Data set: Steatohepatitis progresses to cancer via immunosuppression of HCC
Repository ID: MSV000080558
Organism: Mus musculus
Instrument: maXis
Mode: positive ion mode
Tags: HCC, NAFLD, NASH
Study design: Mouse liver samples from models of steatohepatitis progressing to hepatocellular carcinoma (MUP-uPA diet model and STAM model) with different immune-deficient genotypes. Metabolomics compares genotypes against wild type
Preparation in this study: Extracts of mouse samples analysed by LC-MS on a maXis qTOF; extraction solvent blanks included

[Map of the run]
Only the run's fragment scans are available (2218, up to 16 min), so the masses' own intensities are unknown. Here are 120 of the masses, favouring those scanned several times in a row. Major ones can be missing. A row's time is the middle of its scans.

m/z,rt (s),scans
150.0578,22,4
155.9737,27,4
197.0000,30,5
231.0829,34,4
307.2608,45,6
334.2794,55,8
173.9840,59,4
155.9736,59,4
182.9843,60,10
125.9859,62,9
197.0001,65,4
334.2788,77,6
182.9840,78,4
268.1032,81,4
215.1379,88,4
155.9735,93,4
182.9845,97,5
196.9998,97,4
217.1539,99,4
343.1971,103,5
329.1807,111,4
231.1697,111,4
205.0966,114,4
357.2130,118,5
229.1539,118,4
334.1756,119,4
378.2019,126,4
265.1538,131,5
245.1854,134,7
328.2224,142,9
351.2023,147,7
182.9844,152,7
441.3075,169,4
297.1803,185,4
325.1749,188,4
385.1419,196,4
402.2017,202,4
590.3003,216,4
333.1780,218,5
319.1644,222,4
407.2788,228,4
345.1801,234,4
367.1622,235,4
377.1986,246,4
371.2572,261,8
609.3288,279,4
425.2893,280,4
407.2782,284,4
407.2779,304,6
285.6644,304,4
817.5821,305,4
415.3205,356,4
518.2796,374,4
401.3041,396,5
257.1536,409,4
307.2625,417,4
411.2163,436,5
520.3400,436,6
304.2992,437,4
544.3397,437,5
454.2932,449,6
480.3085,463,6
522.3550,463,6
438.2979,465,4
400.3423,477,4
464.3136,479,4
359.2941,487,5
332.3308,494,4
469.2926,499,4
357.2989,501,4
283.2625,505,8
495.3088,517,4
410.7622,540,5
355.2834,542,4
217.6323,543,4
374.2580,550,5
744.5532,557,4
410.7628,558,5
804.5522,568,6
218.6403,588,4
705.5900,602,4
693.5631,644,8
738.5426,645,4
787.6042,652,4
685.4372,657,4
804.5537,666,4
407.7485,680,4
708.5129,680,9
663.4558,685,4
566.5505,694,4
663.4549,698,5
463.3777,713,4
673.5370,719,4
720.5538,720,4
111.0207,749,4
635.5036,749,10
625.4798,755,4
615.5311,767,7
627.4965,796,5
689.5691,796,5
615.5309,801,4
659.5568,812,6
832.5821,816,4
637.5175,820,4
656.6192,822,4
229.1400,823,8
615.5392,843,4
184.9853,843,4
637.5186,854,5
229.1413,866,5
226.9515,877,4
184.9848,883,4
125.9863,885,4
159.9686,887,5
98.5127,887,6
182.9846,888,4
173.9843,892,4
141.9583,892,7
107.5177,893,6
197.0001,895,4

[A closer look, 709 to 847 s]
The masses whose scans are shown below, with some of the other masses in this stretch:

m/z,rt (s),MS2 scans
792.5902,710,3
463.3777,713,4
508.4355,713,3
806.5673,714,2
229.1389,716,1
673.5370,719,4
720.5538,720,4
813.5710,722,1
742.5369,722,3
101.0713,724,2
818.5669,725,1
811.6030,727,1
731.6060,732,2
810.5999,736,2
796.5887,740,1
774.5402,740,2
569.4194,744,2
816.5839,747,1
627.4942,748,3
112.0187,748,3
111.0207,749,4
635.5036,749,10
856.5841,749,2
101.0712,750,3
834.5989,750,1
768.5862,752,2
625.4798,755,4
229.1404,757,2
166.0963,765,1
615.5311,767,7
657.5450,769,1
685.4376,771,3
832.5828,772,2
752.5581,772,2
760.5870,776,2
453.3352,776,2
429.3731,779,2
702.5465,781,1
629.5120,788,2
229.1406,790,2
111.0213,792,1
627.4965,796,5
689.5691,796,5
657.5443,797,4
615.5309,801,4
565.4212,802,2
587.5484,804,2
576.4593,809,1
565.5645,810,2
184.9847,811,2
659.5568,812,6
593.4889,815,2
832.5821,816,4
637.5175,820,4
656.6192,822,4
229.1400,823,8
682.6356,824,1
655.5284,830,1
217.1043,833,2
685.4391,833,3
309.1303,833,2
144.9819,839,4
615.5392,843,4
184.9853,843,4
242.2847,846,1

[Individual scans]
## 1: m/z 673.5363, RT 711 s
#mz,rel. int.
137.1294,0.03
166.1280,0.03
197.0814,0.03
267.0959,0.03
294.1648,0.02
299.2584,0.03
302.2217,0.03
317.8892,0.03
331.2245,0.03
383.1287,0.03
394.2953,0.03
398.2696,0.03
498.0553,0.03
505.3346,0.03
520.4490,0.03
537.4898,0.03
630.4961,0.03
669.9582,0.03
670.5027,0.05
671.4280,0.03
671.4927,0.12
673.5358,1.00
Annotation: Ion formula probably C42H73O6+. This scan alone may not settle the call.

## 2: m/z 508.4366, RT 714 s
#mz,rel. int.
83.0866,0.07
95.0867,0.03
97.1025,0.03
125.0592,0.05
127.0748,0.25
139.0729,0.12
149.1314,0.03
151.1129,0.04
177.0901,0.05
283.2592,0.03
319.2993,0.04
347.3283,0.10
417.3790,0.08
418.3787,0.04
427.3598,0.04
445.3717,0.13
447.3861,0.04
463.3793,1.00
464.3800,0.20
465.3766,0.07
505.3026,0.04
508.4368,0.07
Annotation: Precursor loses C2H7N to 463.3793. Candidate ion formulas, none certain: C31H58NO4+, score 0.41. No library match.

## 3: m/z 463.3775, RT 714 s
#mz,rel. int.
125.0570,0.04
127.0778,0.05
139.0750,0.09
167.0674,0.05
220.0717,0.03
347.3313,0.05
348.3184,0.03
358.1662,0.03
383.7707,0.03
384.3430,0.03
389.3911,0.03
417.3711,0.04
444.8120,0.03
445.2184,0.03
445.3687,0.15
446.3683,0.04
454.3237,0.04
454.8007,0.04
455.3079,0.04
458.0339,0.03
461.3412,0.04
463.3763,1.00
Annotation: Precursor loses H2O to 445.3687, CH2O2 to 417.3711. No formula scored well. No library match.

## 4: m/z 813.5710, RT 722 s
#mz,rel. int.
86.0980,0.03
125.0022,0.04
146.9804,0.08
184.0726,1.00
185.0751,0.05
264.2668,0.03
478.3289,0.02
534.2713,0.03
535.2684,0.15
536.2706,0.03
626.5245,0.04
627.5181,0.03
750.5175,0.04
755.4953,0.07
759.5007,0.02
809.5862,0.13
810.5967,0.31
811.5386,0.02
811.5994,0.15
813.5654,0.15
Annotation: Likely formula C44H78NO9P ([M+NH4]+, ion C44H82N2O9P+).
Assigned peaks: 184.0726 = C5H15NO4P+; 755.4953 = C40H72N2O9P+ (loss of C4H10); 813.5654 = C44H82N2O9P+ precursor

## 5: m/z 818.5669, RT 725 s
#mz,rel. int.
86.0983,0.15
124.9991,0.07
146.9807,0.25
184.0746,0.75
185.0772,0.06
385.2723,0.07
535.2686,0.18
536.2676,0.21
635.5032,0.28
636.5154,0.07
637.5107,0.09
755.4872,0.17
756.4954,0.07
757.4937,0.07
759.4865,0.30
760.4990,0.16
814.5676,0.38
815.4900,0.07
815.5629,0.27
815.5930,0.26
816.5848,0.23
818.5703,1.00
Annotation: Ion formula probably C47H81NO8P+.

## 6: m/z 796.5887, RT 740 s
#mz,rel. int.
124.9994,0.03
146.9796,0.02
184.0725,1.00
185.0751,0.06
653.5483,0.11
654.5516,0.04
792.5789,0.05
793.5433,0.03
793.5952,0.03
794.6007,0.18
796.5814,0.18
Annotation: Likely formula C45H82NO8P ([M+H]+, ion C45H83NO8P+). Class: Glycerophospholipids.
Assigned peaks: 184.0725 = C5H15NO4P+; 796.5814 = C45H83NO8P+ precursor

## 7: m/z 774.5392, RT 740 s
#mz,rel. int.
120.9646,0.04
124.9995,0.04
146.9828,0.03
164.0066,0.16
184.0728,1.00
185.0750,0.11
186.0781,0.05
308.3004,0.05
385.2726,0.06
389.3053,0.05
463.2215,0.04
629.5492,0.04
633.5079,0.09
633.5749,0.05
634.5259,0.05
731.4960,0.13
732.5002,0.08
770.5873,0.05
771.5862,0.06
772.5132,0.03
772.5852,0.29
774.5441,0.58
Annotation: Ion formula probably C45H77NO7P+.
Assigned peaks: 184.0728 = C5H15NO4P+; 389.3053 = C25H41O3+; 463.2215 = C25H36O6P+; 731.4960 = C43H72O7P+ (loss of C2H5N); 774.5441 = C45H77NO7P+ precursor

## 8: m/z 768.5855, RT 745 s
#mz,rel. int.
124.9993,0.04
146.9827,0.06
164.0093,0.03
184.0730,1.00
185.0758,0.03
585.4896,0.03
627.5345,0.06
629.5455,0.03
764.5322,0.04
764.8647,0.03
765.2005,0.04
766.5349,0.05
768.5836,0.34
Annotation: Probably PC O-36:4, C44H82NO7P, as [M+H]+.
Assigned peaks: 124.9993 = C2H6O4P+; 184.0730 = C5H15NO4P+; 627.5345 = C41H71O4+; 768.5836 = C44H83NO7P+ precursor

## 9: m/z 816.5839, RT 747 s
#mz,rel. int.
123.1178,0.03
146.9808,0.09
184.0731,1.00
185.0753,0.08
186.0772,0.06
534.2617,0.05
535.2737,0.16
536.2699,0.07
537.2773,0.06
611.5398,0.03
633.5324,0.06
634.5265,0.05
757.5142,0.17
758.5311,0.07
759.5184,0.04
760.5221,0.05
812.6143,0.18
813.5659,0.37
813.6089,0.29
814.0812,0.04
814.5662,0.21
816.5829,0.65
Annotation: Composition C46H84NNaO7P+; not identified further. This ion alone may not settle the call.

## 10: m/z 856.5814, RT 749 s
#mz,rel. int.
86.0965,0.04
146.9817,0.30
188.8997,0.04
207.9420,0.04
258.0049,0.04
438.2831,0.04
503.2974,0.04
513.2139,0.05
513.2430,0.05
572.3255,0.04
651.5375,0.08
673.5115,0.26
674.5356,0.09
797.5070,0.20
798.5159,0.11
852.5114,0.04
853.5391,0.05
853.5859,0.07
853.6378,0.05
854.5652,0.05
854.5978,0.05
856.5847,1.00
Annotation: A weak lead: PC 40:6, C48H84NO8P, [M+Na]+.
Assigned peaks: 86.0965 = C5H12N+; 146.9817 = C2H5NaO4P+; 258.0049 = C11H8NaO4P+•; 572.3255 = C31H50NaO6P+•; 797.5070 = C45H75NaO8P+ (loss of C3H9N); 798.5159 = C45H76NaO8P+•; 856.5847 = C48H84NNaO8P+ precursor

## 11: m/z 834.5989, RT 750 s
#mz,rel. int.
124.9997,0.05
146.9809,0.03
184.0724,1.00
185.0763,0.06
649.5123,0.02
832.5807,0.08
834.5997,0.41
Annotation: Elutes with scan 10, and the two masses fit one molecule, C48H84NO8P, as [M+Na]+ there and [M+H]+ here. Lipid PC 40:6 (C48H84NO8P, [M+H]+); chains and positions are not fixed.
Assigned peaks: 124.9997 = C2H6O4P+; 184.0724 = C5H15NO4P+; 834.5997 = C48H85NO8P+ precursor

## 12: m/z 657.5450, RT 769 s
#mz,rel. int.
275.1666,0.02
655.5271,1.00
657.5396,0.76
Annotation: Likely inorganic or metal-containing ion.

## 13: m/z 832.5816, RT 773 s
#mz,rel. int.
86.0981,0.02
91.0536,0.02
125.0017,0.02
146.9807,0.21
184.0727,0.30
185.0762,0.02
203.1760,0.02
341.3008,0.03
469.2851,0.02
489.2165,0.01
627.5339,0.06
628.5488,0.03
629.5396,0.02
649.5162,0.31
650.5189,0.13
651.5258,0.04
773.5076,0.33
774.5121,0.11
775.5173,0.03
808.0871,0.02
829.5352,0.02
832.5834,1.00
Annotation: Ion formula probably C46H84NNaO8P+. Class: Glycerophospholipids.
Assigned peaks: 91.0536 = C7H7+; 146.9807 = C2H5NaO4P+; 469.2851 = C27H43NaO3P+; 773.5076 = C43H75NaO8P+ (loss of C3H9N); 832.5834 = C46H84NNaO8P+ precursor

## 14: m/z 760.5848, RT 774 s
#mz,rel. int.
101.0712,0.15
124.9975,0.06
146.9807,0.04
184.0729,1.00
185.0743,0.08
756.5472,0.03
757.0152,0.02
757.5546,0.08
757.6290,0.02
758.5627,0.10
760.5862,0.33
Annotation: Likely formula C42H82NO8P ([M+H]+, ion C42H83NO8P+). Class: Glycerophospholipids. This scan alone may not settle the call.
Assigned peaks: 184.0729 = C5H15NO4P+; 760.5862 = C42H83NO8P+ precursor

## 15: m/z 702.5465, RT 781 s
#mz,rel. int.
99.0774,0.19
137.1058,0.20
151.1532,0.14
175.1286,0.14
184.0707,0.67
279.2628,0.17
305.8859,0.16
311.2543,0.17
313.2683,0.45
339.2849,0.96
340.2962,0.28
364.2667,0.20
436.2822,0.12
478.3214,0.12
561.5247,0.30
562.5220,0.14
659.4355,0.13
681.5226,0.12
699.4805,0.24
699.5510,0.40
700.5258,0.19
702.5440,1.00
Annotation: Ion formula probably C39H77NO7P+. This scan alone may not settle the call.

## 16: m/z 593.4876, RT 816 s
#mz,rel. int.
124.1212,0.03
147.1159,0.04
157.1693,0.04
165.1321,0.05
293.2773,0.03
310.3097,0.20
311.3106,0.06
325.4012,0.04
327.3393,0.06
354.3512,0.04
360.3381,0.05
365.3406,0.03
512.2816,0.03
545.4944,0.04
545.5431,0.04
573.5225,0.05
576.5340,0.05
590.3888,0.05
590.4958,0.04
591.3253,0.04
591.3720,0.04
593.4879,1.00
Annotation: By mass alone: 157.1693 C9H21N2+, 147.1159 C11H15+. No formula scored well. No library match.

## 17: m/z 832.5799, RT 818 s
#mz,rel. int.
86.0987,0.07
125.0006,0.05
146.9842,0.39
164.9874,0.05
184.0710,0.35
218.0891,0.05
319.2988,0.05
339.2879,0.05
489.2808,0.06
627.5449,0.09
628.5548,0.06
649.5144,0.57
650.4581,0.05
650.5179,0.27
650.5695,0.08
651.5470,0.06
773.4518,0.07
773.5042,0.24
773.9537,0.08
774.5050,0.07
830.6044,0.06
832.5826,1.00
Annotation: Probably PC 38:4, C46H84NO8P, as [M+Na]+.
Assigned peaks: 146.9842 = C4H4O4P+; 319.2988 = C22H39O+; 773.5042 = C43H75NaO8P+ (loss of C3H9N); 832.5826 = C46H84NNaO8P+ precursor

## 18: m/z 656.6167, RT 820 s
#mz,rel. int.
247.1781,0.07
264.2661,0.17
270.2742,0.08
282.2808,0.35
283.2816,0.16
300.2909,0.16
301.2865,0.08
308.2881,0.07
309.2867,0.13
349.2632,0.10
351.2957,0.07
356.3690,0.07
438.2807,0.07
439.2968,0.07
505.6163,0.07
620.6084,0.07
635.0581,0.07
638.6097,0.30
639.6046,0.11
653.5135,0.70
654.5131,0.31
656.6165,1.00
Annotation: Ion formula probably C40H82NO5+.

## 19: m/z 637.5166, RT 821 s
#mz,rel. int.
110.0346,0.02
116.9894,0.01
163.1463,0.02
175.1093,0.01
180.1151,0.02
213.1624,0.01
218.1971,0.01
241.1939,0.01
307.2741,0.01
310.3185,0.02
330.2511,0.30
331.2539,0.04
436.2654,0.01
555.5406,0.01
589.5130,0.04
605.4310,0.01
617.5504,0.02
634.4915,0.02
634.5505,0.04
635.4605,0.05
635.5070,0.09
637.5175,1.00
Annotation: Ion formula probably C40H70NaO4+. This ion alone may not settle the call.
Assigned peaks: 175.1093 = C10H16NaO+; 213.1624 = C16H21+; 241.1939 = C18H25+; 637.5175 = C40H70NaO4+ precursor

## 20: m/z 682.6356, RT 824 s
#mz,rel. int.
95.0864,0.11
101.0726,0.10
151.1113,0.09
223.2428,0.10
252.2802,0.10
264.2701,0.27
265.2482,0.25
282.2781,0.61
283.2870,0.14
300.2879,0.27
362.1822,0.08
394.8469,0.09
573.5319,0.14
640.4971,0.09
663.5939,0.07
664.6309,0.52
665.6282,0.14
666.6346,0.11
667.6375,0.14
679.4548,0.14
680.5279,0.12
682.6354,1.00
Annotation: Probably Cer 42:1;O4, C42H83NO5, as [M+H]+.

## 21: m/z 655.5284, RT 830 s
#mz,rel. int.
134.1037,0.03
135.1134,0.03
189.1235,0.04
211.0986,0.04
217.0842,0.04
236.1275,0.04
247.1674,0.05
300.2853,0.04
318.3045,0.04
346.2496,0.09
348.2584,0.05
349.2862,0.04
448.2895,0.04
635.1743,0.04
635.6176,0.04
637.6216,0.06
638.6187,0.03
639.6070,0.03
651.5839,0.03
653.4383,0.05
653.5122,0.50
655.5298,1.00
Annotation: Ion formula probably C42H71O5+.

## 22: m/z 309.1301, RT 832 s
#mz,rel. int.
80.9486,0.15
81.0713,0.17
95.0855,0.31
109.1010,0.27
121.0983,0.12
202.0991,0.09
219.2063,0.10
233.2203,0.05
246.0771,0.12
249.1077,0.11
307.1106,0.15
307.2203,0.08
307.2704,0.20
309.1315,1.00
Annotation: Ion formula probably C14H22NaO6+.

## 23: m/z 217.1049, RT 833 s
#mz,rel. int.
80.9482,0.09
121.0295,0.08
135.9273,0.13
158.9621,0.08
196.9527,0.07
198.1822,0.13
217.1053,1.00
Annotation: Likely inorganic or metal-containing ion. This scan alone may not settle the call.

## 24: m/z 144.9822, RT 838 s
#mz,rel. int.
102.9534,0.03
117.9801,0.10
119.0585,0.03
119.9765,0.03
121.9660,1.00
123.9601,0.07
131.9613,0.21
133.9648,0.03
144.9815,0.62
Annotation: Likely inorganic or metal-containing ion.

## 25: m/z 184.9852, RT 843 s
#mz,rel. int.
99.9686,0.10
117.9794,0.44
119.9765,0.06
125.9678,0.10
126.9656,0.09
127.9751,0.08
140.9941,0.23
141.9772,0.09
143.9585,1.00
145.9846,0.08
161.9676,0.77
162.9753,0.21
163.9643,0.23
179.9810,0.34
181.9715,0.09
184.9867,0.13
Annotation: Likely inorganic or metal-containing ion.

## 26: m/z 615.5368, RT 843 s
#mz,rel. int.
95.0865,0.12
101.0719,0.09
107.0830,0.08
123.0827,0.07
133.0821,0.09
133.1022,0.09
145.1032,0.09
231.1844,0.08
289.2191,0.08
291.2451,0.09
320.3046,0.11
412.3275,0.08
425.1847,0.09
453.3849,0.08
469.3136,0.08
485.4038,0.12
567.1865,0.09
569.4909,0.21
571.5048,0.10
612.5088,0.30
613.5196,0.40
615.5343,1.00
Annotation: Ion formula probably C40H71O4+. This scan alone may not settle the call.

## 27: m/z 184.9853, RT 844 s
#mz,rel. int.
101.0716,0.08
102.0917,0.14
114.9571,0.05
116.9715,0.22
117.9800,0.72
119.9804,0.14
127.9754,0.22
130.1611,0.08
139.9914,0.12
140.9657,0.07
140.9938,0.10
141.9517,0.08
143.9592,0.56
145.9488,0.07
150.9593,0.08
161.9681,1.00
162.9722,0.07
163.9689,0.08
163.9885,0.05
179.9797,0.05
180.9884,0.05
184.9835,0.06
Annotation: Likely inorganic or metal-containing ion.

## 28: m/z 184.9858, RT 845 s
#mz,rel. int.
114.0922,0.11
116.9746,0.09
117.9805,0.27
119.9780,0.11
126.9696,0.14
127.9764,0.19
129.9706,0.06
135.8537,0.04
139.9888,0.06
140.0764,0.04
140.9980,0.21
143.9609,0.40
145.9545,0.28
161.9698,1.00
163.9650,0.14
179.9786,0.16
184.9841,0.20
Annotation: Likely inorganic or metal-containing ion.

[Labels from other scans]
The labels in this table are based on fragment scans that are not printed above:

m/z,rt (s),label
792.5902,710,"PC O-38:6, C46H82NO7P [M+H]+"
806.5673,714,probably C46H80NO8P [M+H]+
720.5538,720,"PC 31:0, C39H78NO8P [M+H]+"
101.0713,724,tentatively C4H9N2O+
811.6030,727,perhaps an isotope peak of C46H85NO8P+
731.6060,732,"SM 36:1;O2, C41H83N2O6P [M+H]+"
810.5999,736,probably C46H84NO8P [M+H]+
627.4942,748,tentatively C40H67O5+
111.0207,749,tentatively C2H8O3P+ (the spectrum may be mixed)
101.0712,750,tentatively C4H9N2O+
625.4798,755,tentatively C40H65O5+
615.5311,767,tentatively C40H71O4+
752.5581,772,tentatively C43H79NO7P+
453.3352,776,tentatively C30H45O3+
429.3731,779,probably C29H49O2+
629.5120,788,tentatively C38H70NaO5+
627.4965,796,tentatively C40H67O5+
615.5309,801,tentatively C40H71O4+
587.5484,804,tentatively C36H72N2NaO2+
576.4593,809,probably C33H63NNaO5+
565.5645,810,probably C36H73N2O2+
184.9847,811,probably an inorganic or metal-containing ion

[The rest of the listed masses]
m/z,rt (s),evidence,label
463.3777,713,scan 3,unknown
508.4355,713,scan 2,unknown
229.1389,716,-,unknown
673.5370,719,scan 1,tentatively C42H73O6+
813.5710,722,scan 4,probably C44H78NO9P [M+NH4]+
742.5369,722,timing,probably [M+Na]+ of the molecule that gives 720.5538 (PC 31:0)
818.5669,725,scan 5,tentatively C47H81NO8P+
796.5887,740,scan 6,probably C45H82NO8P [M+H]+
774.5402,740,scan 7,tentatively C45H77NO7P+
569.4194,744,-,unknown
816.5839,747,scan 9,probably C46H84NNaO7P+
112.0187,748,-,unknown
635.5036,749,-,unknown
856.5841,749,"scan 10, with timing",probably [M+Na]+ of the molecule that gives 834.5989 (PC 40:6)
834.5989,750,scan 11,"PC 40:6, C48H84NO8P [M+H]+"
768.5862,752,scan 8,"likely PC O-36:4, C44H82NO7P [M+H]+"
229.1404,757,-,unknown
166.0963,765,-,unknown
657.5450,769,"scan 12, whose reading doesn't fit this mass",unknown
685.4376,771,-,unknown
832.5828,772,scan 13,tentatively C46H84NNaO8P+
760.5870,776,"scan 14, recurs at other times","probably C42H82NO8P [M+H]+ (perhaps background, or a peak's tail)"
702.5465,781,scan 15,tentatively C39H77NO7P+
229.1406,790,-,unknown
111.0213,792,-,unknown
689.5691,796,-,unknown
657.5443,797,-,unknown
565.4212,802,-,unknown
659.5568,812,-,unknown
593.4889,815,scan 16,unknown
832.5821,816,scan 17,"likely PC 38:4, C46H84NO8P [M+Na]+"
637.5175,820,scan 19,tentatively C40H70NaO4+
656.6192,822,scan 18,tentatively C40H82NO5+
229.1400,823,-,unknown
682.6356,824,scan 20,"likely Cer 42:1;O4, C42H83NO5 [M+H]+"
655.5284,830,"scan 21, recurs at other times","tentatively C42H71O5+ (perhaps background, or a peak's tail)"
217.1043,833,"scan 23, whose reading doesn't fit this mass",unknown
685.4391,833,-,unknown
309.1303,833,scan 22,tentatively C14H22NaO6+
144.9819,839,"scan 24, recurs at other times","probably an inorganic or metal-containing ion (perhaps background, or a peak's tail)"
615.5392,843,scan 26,tentatively C40H71O4+
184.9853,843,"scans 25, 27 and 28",probably an inorganic or metal-containing ion
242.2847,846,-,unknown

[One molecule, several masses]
- At 720 s, 2 masses probably come from one molecule, PC 31:0 (C39H78NO8P): 720.5538 [M+H]+ and 742.5369 [M+Na]+.
- At 750 s, 2 masses probably come from one molecule, PC 40:6 (C48H84NO8P): 834.5989 [M+H]+ and 856.5841 [M+Na]+.